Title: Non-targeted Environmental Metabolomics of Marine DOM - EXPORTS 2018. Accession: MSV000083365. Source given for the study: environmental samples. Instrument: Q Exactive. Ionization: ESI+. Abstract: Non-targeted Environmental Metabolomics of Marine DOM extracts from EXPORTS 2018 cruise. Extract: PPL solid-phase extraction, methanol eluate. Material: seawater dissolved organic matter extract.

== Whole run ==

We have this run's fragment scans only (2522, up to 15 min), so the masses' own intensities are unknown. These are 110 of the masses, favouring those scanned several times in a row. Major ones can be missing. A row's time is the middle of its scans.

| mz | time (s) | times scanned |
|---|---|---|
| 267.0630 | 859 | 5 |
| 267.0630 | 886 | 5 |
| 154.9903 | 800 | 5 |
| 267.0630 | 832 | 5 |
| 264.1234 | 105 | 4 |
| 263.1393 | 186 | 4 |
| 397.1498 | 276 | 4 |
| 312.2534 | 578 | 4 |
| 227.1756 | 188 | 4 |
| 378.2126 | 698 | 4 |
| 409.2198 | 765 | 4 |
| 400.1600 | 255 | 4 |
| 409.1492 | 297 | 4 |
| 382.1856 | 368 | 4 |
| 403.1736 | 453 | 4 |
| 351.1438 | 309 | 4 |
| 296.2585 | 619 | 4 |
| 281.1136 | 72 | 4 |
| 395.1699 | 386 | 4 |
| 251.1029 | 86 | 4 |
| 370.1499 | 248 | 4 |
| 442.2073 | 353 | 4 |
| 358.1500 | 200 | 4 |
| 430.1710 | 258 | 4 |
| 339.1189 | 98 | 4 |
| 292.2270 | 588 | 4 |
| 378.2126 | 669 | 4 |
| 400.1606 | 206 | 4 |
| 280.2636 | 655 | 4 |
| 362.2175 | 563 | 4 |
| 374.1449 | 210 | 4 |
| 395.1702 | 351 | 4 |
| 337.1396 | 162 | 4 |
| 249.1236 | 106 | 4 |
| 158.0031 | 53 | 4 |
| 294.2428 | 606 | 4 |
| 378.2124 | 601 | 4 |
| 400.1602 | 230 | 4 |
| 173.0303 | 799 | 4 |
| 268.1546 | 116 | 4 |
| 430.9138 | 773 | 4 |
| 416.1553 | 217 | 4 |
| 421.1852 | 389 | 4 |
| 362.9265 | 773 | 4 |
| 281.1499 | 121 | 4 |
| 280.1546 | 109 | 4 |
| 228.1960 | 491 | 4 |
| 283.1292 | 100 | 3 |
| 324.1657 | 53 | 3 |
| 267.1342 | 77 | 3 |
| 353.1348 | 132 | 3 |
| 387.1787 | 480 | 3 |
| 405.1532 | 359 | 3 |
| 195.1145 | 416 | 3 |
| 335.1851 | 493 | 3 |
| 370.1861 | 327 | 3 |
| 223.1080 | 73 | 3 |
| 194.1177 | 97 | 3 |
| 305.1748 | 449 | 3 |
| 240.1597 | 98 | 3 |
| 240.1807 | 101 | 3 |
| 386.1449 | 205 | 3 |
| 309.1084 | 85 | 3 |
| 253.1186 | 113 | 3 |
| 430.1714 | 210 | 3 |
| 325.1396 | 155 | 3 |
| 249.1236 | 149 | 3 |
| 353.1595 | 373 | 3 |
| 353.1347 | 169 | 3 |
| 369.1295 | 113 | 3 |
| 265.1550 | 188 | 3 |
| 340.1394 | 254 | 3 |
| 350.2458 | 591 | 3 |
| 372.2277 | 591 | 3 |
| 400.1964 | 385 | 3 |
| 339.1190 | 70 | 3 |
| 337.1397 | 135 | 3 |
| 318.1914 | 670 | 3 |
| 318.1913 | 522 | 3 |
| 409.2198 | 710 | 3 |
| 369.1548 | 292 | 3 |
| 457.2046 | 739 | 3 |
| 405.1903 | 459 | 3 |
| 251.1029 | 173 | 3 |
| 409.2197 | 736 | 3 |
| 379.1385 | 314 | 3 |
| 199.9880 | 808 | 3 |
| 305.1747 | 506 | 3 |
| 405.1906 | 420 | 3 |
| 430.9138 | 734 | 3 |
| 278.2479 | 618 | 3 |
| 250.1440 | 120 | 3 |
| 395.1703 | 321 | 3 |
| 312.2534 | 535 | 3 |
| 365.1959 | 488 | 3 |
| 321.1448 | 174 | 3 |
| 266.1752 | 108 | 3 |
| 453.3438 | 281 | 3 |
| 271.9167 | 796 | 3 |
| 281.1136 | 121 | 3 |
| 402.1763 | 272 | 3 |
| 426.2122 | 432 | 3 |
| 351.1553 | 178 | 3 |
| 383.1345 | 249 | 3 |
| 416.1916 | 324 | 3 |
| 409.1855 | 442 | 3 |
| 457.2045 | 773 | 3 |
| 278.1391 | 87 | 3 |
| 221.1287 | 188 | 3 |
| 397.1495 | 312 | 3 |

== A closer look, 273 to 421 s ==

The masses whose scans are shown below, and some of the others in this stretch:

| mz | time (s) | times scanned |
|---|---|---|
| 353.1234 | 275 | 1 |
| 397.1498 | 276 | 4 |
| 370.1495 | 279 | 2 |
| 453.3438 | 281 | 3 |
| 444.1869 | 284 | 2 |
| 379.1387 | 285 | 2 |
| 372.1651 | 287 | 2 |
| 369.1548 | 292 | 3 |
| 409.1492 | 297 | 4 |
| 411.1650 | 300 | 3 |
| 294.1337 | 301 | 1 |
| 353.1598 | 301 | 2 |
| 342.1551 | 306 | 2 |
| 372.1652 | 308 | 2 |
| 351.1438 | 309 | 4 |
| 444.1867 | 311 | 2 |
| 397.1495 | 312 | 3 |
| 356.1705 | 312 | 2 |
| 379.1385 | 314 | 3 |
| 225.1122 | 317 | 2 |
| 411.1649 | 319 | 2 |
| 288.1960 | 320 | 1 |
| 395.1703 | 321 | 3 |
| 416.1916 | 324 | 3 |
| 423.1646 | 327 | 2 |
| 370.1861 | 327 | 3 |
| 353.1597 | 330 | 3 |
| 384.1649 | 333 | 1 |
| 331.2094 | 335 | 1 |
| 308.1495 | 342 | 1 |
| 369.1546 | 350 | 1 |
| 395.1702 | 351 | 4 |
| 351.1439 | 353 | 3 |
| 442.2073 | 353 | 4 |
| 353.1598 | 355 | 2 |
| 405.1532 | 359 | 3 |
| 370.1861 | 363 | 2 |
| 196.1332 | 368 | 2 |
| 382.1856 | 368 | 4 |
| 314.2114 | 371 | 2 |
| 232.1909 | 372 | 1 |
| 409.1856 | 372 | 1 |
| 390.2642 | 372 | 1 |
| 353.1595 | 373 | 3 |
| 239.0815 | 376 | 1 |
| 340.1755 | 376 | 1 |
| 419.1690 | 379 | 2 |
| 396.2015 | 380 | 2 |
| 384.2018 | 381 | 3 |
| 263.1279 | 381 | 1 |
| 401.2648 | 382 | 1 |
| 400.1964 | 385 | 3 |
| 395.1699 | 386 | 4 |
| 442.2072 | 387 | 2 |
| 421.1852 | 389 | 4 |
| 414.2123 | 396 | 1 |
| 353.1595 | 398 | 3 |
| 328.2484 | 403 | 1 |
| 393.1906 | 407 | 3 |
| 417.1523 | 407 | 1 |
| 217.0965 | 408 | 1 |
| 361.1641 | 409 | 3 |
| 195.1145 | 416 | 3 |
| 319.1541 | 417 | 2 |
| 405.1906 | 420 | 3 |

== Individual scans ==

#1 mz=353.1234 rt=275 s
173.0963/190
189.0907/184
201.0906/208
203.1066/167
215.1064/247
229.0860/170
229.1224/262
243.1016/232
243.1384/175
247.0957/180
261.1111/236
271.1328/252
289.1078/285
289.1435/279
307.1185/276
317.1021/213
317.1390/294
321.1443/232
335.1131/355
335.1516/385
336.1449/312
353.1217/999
Likely formula C17H20O8 ([M+H]+, ion C17H21O8+). Confidence 0.85.
Peak formulas, by exact mass:
173.0963 C12H13O+
189.0907 C12H13O2+
201.0906 C13H13O2+
203.1066 C13H15O2+
215.1064 C14H15O2+
229.0860 C14H13O3+
229.1224 C15H17O2+
243.1016 C15H15O3+
247.0957 C14H15O4+
289.1078 C16H17O5+ (CH2O2 + H2O lost)
307.1185 C16H19O6+ (CH2O2 lost)
317.1021 C17H17O6+ (2 H2O lost)
335.1131 C17H19O7+ (H2O lost)
353.1217 precursor

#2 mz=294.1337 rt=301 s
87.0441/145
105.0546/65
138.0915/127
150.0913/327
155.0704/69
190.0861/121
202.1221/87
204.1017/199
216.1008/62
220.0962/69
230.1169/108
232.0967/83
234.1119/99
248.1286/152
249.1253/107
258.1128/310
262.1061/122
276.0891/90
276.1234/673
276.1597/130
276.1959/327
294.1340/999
Likely formula C15H19NO5 ([M+H]+, ion C15H20NO5+). Confidence 0.78.
Peak formulas, by exact mass:
87.0441 C4H7O2+
105.0546 C4H9O3+
138.0915 C8H12NO+
150.0913 C9H12NO+
155.0704 C8H11O3+
190.0861 C11H12NO2+
202.1221 C13H16NO+ (C2H4O4 lost)
204.1017 C12H14NO2+ (C3H6O3 lost)
220.0962 C12H14NO3+ (C3H6O2 lost)
230.1169 C14H16NO2+ (CH2O2 + H2O lost)
232.0967 C13H14NO3+ (C2H6O2 lost)
234.1119 C13H16NO3+ (C2H4O2 lost)
248.1286 C14H18NO3+ (CH2O2 lost)
258.1128 C15H16NO3+ (2 H2O lost)
276.1234 C15H18NO4+ (H2O lost)
294.1340 precursor

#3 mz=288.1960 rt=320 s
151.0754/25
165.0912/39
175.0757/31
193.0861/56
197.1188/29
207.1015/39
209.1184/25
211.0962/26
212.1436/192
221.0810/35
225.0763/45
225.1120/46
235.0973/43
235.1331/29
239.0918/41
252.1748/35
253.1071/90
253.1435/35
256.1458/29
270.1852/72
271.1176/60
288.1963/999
Composition C18H26NO2+; not identified further.

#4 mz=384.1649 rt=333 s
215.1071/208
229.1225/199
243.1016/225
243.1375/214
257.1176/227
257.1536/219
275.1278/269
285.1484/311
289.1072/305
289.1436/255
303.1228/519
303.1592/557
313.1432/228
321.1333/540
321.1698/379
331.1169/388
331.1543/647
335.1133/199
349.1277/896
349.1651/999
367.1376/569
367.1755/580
Likely formula C18H22O8 ([M+NH4]+, ion C18H26NO8+). Confidence 0.97.
Peak formulas, by exact mass:
215.1071 C14H15O2+
229.1225 C15H17O2+
243.1016 C15H15O3+
243.1375 C16H19O2+
257.1176 C16H17O3+
257.1536 C17H21O2+
275.1278 C16H19O4+
289.1072 C16H17O5+
289.1436 C17H21O4+ (CH5NO4 lost)
303.1228 C17H19O5+
321.1333 C17H21O6+ (CH5NO2 lost)
331.1169 C18H19O6+ (2 H2O + NH3 lost)
335.1133 C17H19O7+
349.1277 C18H21O7+ (H2O + NH3 lost)

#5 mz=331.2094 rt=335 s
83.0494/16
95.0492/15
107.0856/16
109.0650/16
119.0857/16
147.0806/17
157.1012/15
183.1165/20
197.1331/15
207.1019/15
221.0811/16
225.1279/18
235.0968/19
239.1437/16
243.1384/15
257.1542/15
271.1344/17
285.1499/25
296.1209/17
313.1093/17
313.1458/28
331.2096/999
Tentative composition C15H32NaO6+. This ion alone may not settle the call.

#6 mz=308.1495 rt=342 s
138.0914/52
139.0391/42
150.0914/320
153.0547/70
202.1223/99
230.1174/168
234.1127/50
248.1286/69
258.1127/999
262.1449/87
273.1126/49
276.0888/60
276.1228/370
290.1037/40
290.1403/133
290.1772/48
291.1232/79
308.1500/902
Likely formula C16H21NO5 ([M+H]+, ion C16H22NO5+). Confidence 0.89.
Peak formulas, by exact mass:
138.0914 C8H12NO+
139.0391 C7H7O3+
150.0914 C9H12NO+
153.0547 C8H9O3+
202.1223 C13H16NO+
230.1174 C14H16NO2+ (C2H6O3 lost)
234.1127 C13H16NO3+ (C3H6O2 lost)
248.1286 C14H18NO3+ (C2H4O2 lost)
258.1127 C15H16NO3+
262.1449 C15H20NO3+ (CH2O2 lost)
273.1126 C16H17O4+ (H2O + NH3 lost)
276.1228 C15H18NO4+ (CH4O lost)
291.1232 C16H19O5+ (NH3 lost)
308.1500 precursor

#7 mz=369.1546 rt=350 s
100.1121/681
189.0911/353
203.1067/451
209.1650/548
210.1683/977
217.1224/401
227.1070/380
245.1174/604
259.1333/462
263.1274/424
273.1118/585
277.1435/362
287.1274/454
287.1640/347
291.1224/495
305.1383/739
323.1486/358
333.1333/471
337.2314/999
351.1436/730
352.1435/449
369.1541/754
Tentative composition C18H25O8+. Confidence 0.80.
Peak formulas, by exact mass:
189.0911 C12H13O2+
203.1067 C13H15O2+
217.1224 C14H17O2+
227.1070 C15H15O2+
245.1174 C15H17O3+
259.1333 C16H19O3+
263.1274 C15H19O4+
273.1118 C16H17O4+
277.1435 C16H21O4+ (C2H4O4 lost)
287.1274 C17H19O4+
291.1224 C16H19O5+ (C2H6O3 lost)
305.1383 C17H21O5+ (CH2O2 + H2O lost)
323.1486 C17H23O6+ (CH2O2 lost)
333.1333 C18H21O6+ (2 H2O lost)
351.1436 C18H23O7+ (H2O lost)
369.1541 precursor

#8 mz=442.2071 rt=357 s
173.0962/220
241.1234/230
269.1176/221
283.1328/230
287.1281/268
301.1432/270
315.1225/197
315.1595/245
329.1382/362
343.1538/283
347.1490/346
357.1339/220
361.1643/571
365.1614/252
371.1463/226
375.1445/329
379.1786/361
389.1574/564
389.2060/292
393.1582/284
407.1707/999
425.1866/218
Likely formula C21H28O9 ([M+NH4]+, ion C21H32NO9+). Confidence 0.93.
Peak formulas, by exact mass:
173.0962 C12H13O+
241.1234 C16H17O2+
283.1328 C18H19O3+
301.1432 C18H21O4+
315.1225 C18H19O5+
315.1595 C19H23O4+
329.1382 C19H21O5+
343.1538 C20H23O5+
347.1490 C19H23O6+
357.1339 C20H21O6+
361.1643 C20H25O6+
375.1445 C20H23O7+
407.1707 C21H27O8+ (H2O + NH3 lost)

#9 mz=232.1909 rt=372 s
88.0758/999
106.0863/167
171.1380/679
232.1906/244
Composition C12H26NO3+; not identified further. Confidence 1.00.
Peak formulas, by exact mass:
88.0758 C4H10NO+
106.0863 C4H12NO2+
171.1380 C10H19O2+ (C2H7NO lost)
232.1906 precursor

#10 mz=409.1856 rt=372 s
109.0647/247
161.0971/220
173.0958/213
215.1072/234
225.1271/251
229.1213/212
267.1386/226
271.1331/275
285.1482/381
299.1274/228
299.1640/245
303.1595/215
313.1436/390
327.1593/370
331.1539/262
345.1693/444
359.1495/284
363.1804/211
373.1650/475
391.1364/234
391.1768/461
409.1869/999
Likely formula C21H28O8 ([M+H]+, ion C21H29O8+). Confidence 0.91.
Peak formulas, by exact mass:
109.0647 C7H9O+
161.0971 C11H13O+
173.0958 C12H13O+
215.1072 C14H15O2+
225.1271 C16H17O+
267.1386 C18H19O2+
271.1331 C17H19O3+
285.1482 C18H21O3+
299.1274 C18H19O4+
299.1640 C19H23O3+
303.1595 C18H23O4+
313.1436 C19H21O4+
327.1593 C20H23O4+
331.1539 C19H23O5+ (C2H6O3 lost)
345.1693 C20H25O5+ (CH2O2 + H2O lost)
359.1495 C20H23O6+
363.1804 C20H27O6+ (CH2O2 lost)
373.1650 C21H25O6+ (2 H2O lost)
409.1869 precursor

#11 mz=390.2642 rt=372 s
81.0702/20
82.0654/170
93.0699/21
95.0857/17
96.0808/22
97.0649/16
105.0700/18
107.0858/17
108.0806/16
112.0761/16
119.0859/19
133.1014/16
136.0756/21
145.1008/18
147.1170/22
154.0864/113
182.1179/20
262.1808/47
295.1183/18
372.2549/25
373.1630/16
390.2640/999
Composition C23H36NO4+; not identified further. Confidence 1.00.
Peak formulas, by exact mass:
81.0702 C6H9+
82.0654 C5H8N+
93.0699 C7H9+
95.0857 C7H11+
96.0808 C6H10N+
97.0649 C6H9O+
105.0700 C8H9+
107.0858 C8H11+
108.0806 C7H10N+
112.0761 C6H10NO+
119.0859 C9H11+
133.1014 C10H13+
136.0756 C8H10NO+
145.1008 C11H13+
147.1170 C11H15+
154.0864 C8H12NO2+
182.1179 C10H16NO2+
262.1808 C16H24NO2+
390.2640 precursor

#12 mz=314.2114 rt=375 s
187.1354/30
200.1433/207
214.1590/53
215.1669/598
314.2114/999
Likely formula C20H27NO2 ([M+H]+, ion C20H28NO2+). Confidence 0.73.
Peak formulas, by exact mass:
200.1433 C14H18N+
214.1590 C15H20N+
215.1669 C15H21N+•
314.2114 precursor

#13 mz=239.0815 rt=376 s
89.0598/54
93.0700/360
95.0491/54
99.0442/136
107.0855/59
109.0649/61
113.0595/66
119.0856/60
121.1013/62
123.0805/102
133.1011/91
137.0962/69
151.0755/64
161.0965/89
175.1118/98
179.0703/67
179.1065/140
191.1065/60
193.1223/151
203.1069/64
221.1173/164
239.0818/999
Low-mass fragments fit 151.0755 C9H11O2+, 137.0962 C9H13O+, 133.1011 C10H13+, 121.1013 C9H13+, 119.0856 C9H11+, 113.0595 C6H9O2+, 109.0649 C7H9O+, 107.0855 C8H11+, 99.0442 C5H7O2+, 95.0491 C6H7O+, 93.0700 C7H9+. No formula scored well. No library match.

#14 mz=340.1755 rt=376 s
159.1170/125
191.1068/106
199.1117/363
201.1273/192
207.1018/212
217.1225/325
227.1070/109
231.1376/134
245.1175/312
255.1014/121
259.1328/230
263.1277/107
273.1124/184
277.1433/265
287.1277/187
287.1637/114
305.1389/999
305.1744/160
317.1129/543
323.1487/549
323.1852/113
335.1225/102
Likely formula C17H22O6 ([M+NH4]+, ion C17H26NO6+). Confidence 0.96.
Peak formulas, by exact mass:
159.1170 C12H15+
191.1068 C12H15O2+
199.1117 C14H15O+
201.1273 C14H17O+
207.1018 C12H15O3+
217.1225 C14H17O2+
227.1070 C15H15O2+
231.1376 C15H19O2+
245.1175 C15H17O3+
255.1014 C16H15O3+
259.1328 C16H19O3+
263.1277 C15H19O4+ (C2H7NO2 lost)
273.1124 C16H17O4+
277.1433 C16H21O4+ (CH5NO2 lost)
287.1277 C17H19O4+ (2 H2O + NH3 lost)
305.1389 C17H21O5+ (H2O + NH3 lost)
323.1487 C17H23O6+ (NH3 lost)

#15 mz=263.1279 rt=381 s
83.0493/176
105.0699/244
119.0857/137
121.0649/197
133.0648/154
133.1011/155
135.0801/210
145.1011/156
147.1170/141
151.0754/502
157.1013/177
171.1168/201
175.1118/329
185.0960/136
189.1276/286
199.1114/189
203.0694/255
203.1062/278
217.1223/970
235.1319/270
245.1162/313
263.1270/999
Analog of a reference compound (CC(C(=O)O)=C1CCC2(C)CCC(=O)C(C)C2C1=O); mass difference -2.0157, -H2. Ion C15H19O4+, neutral C15H18O4. The link is tentative.
Peak formulas, by exact mass:
83.0493 C5H7O+
105.0699 C8H9+
119.0857 C9H11+
121.0649 C8H9O+
133.0648 C9H9O+
133.1011 C10H13+
135.0801 C9H11O+
145.1011 C11H13+
147.1170 C11H15+
151.0754 C9H11O2+
157.1013 C12H13+
171.1168 C13H15+ (C2H4O4 lost)
175.1118 C12H15O+ (C3H4O3 lost)
189.1276 C13H17O+ (C2H2O3 lost)
199.1114 C14H15O+ (CH2O2 + H2O lost)
203.1062 C13H15O2+ (C2H4O2 lost)
217.1223 C14H17O2+ (CH2O2 lost)
263.1270 precursor

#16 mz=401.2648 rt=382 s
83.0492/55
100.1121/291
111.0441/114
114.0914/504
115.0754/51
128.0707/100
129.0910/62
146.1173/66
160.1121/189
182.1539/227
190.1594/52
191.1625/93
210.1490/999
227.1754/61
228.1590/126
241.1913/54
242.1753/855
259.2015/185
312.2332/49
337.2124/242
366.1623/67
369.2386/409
Likely formula C20H36N2O6 ([M+H]+, ion C20H37N2O6+). Confidence 0.97.
Structure candidates for C20H36N2O6 [M+H]+, most likely first:
COC(=O)CCCCC(=O)NCCCCCCNC(=O)CCCCC(=O)OC 0.24
O=C(O)CCCCCC(=O)NCCCCCCNC(=O)CCCCCC(=O)O 0.03
other 0.73
Peak formulas, by exact mass:
83.0492 C5H7O+
100.1121 C6H14N+
111.0441 C6H7O2+
114.0914 C6H12NO+
115.0754 C6H11O2+
128.0707 C6H10NO2+
129.0910 C7H13O2+
146.1173 C7H16NO2+
160.1121 C11H14N+
182.1539 C11H20NO+
190.1594 C13H20N+
210.1490 C12H20NO2+
227.1754 C12H23N2O2+
228.1590 C12H22NO3+
241.1913 C13H25N2O2+
242.1753 C13H24NO3+
259.2015 C13H27N2O3+
337.2124 C18H29N2O4+
369.2386 C19H33N2O5+ (CH4O lost)

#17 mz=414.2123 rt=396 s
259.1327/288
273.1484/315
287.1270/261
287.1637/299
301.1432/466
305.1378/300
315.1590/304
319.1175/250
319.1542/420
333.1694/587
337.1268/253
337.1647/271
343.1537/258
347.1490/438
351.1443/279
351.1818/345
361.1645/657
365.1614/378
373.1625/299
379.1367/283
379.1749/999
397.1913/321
Likely formula C20H28O8 ([M+NH4]+, ion C20H32NO8+). Confidence 0.98.
Peak formulas, by exact mass:
273.1484 C17H21O3+
287.1270 C17H19O4+
287.1637 C18H23O3+
301.1432 C18H21O4+
305.1378 C17H21O5+
315.1590 C19H23O4+
319.1175 C17H19O6+
319.1542 C18H23O5+
333.1694 C19H25O5+
337.1647 C18H25O6+ (C2H7NO2 lost)
343.1537 C20H23O5+
347.1490 C19H23O6+
351.1443 C18H23O7+
361.1645 C20H25O6+ (2 H2O + NH3 lost)
379.1749 C20H27O7+ (H2O + NH3 lost)

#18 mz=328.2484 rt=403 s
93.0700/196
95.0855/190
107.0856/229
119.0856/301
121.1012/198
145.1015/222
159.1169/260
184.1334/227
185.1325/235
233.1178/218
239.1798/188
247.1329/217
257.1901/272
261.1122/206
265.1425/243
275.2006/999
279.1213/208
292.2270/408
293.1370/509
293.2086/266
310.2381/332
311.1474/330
Composition C18H34NO4+; not identified further. Confidence 0.99.
Peak formulas, by exact mass:
93.0700 C7H9+
95.0855 C7H11+
107.0856 C8H11+
119.0856 C9H11+
121.1012 C9H13+
145.1015 C11H13+
159.1169 C12H15+
184.1334 C10H18NO2+
239.1798 C18H23+
257.1901 C18H25O+
275.2006 C18H27O2+ (2 H2O + NH3 lost)
292.2270 C18H30NO2+ (2 H2O lost)
310.2381 C18H32NO3+ (H2O lost)

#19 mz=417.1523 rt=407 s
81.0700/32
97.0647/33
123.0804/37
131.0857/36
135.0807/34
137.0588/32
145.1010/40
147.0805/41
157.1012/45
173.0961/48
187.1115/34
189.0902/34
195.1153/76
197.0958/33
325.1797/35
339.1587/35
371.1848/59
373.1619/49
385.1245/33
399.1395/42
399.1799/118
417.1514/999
Tentative composition C20H26NaO8+. Confidence 0.81.
Structure candidates for C20H26O8 [M+Na]+, most likely first:
Glaucarubolone, CC1=CC(=O)C(O)C2(C)C1CC1OC(=O)C(O)C3C(C)C(O)C4(O)OCC13C42 0.12
other 0.88
Peak formulas, by exact mass:
81.0700 C6H9+
97.0647 C6H9O+
131.0857 C10H11+
135.0807 C9H11O+
137.0588 C8H9O2+
145.1010 C11H13+
147.0805 C10H11O+
157.1012 C12H13+
173.0961 C12H13O+
187.1115 C13H15O+
189.0902 C12H13O2+
197.0958 C14H13O+
373.1619 C19H26NaO6+ (CO2 lost)
417.1514 precursor

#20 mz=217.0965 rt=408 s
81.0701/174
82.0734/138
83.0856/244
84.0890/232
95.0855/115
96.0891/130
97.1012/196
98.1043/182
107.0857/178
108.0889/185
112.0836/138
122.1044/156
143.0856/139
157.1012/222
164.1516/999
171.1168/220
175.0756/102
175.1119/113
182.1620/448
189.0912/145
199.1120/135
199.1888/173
Composition C8H19NaO3P+; not identified further. This ion alone may not settle the call. Some main peaks are unassigned, so the spectrum may be mixed.

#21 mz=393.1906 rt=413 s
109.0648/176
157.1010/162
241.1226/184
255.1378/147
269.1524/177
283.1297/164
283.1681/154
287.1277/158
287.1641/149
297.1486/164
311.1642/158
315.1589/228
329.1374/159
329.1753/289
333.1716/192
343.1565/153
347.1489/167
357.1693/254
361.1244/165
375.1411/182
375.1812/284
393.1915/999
Likely formula C21H28O7 ([M+H]+, ion C21H29O7+). Confidence 0.86.
Peak formulas, by exact mass:
109.0648 C7H9O+
157.1010 C12H13+
241.1226 C16H17O2+
255.1378 C17H19O2+
287.1277 C17H19O4+
287.1641 C18H23O3+
297.1486 C19H21O3+
311.1642 C20H23O3+
315.1589 C19H23O4+ (C2H6O3 lost)
329.1753 C20H25O4+ (CH2O2 + H2O lost)
347.1489 C19H23O6+ (C2H6O lost)
357.1693 C21H25O5+ (2 H2O lost)
375.1812 C21H27O6+ (H2O lost)
393.1915 precursor

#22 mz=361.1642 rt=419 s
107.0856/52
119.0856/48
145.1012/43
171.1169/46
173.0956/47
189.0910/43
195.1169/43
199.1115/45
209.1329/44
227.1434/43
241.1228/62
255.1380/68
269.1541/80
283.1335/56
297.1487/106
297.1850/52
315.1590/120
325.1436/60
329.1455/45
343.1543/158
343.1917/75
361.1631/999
Composition C20H25O6+; not identified further. Confidence 1.00.
Peak formulas, by exact mass:
107.0856 C8H11+
119.0856 C9H11+
145.1012 C11H13+
171.1169 C13H15+
173.0956 C12H13O+
189.0910 C12H13O2+
195.1169 C15H15+
199.1115 C14H15O+
209.1329 C16H17+
227.1434 C16H19O+
241.1228 C16H17O2+
255.1380 C17H19O2+
269.1541 C18H21O2+ (C2H4O4 lost)
283.1335 C18H19O3+ (C2H6O3 lost)
297.1487 C19H21O3+ (CH2O2 + H2O lost)
315.1590 C19H23O4+ (CH2O2 lost)
325.1436 C20H21O4+ (2 H2O lost)
343.1543 C20H23O5+ (H2O lost)
361.1631 precursor

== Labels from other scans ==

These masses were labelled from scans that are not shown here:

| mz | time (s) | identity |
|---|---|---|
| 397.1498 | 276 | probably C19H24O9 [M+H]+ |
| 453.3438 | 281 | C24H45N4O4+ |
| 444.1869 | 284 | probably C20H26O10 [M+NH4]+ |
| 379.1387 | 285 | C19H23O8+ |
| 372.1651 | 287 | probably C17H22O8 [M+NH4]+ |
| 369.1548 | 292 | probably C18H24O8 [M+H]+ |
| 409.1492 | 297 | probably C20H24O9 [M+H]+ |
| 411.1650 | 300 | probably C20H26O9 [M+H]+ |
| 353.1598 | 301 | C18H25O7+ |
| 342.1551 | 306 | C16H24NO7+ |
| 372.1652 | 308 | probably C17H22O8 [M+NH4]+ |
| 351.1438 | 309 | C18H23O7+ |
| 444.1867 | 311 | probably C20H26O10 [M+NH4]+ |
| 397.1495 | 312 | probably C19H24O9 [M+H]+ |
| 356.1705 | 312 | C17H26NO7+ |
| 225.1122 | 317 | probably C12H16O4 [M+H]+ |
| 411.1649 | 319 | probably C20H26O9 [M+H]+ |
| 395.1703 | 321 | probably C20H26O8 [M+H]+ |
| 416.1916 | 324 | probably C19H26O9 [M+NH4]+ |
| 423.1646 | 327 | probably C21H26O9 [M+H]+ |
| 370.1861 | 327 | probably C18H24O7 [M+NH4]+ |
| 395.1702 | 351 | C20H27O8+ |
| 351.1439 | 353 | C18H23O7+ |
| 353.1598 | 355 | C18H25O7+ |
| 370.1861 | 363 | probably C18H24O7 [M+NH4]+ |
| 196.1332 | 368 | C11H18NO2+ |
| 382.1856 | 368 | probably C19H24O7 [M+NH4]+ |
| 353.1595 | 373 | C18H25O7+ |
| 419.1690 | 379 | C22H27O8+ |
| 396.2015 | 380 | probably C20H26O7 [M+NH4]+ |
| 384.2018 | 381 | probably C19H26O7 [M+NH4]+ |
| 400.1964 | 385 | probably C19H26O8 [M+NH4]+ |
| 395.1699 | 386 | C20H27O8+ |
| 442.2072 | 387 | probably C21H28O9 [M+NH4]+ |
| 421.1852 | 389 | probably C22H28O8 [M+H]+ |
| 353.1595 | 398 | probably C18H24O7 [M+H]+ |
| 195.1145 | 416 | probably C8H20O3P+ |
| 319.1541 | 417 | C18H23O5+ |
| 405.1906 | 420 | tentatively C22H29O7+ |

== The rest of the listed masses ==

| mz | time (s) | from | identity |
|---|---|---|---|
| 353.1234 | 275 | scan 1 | probably C17H20O8 [M+H]+ |
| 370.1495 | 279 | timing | probably [M+NH4]+ of the molecule that gives 353.1234 (C17H20O8) |
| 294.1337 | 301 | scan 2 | probably C15H19NO5 [M+H]+ |
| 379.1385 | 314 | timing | probably [M+H-H2O]+ of the molecule that gives 397.1495 (C19H24O9) |
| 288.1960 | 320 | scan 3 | probably C18H26NO2+ |
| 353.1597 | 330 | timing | probably [M+H]+ of the molecule that gives 370.1861 (C18H24O7) |
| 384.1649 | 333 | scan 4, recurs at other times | probably C18H22O8 [M+NH4]+ (perhaps background, or a peak's tail) |
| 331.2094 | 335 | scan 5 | tentatively C15H32NaO6+ |
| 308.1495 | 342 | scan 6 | probably C16H21NO5 [M+H]+ |
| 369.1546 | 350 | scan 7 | tentatively C18H25O8+ |
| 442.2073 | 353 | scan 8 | probably C21H28O9 [M+NH4]+ |
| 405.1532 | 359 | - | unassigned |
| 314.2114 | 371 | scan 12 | probably C20H27NO2 [M+H]+ |
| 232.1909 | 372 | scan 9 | C12H26NO3+ |
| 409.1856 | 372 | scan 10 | probably C21H28O8 [M+H]+ |
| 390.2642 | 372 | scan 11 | C23H36NO4+ |
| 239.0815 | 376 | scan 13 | unassigned |
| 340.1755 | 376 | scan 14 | probably C17H22O6 [M+NH4]+ |
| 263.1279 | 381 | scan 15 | C15H19O4+ |
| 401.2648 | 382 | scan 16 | probably C20H36N2O6 [M+H]+ |
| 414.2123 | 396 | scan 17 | probably C20H28O8 [M+NH4]+ |
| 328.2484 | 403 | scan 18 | C18H34NO4+ |
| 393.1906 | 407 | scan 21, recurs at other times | probably C21H28O7 [M+H]+ (perhaps background, or a peak's tail) |
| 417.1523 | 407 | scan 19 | tentatively C20H26NaO8+ |
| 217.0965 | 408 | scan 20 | probably C8H19NaO3P+ (the spectrum may be mixed) |
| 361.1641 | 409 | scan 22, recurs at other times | C20H25O6+ (perhaps background, or a peak's tail) |

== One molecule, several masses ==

- At 275 s, 2 masses probably come from one molecule, C17H20O8: 353.1234 [M+H]+ and 370.1495 [M+NH4]+.
- At 312 s, 2 masses probably come from one molecule, C19H24O9: 397.1495 [M+H]+ and 379.1385 [M+H-H2O]+.
- At 327 s, 2 masses probably come from one molecule, C18H24O7: 370.1861 [M+NH4]+ and 353.1597 [M+H]+.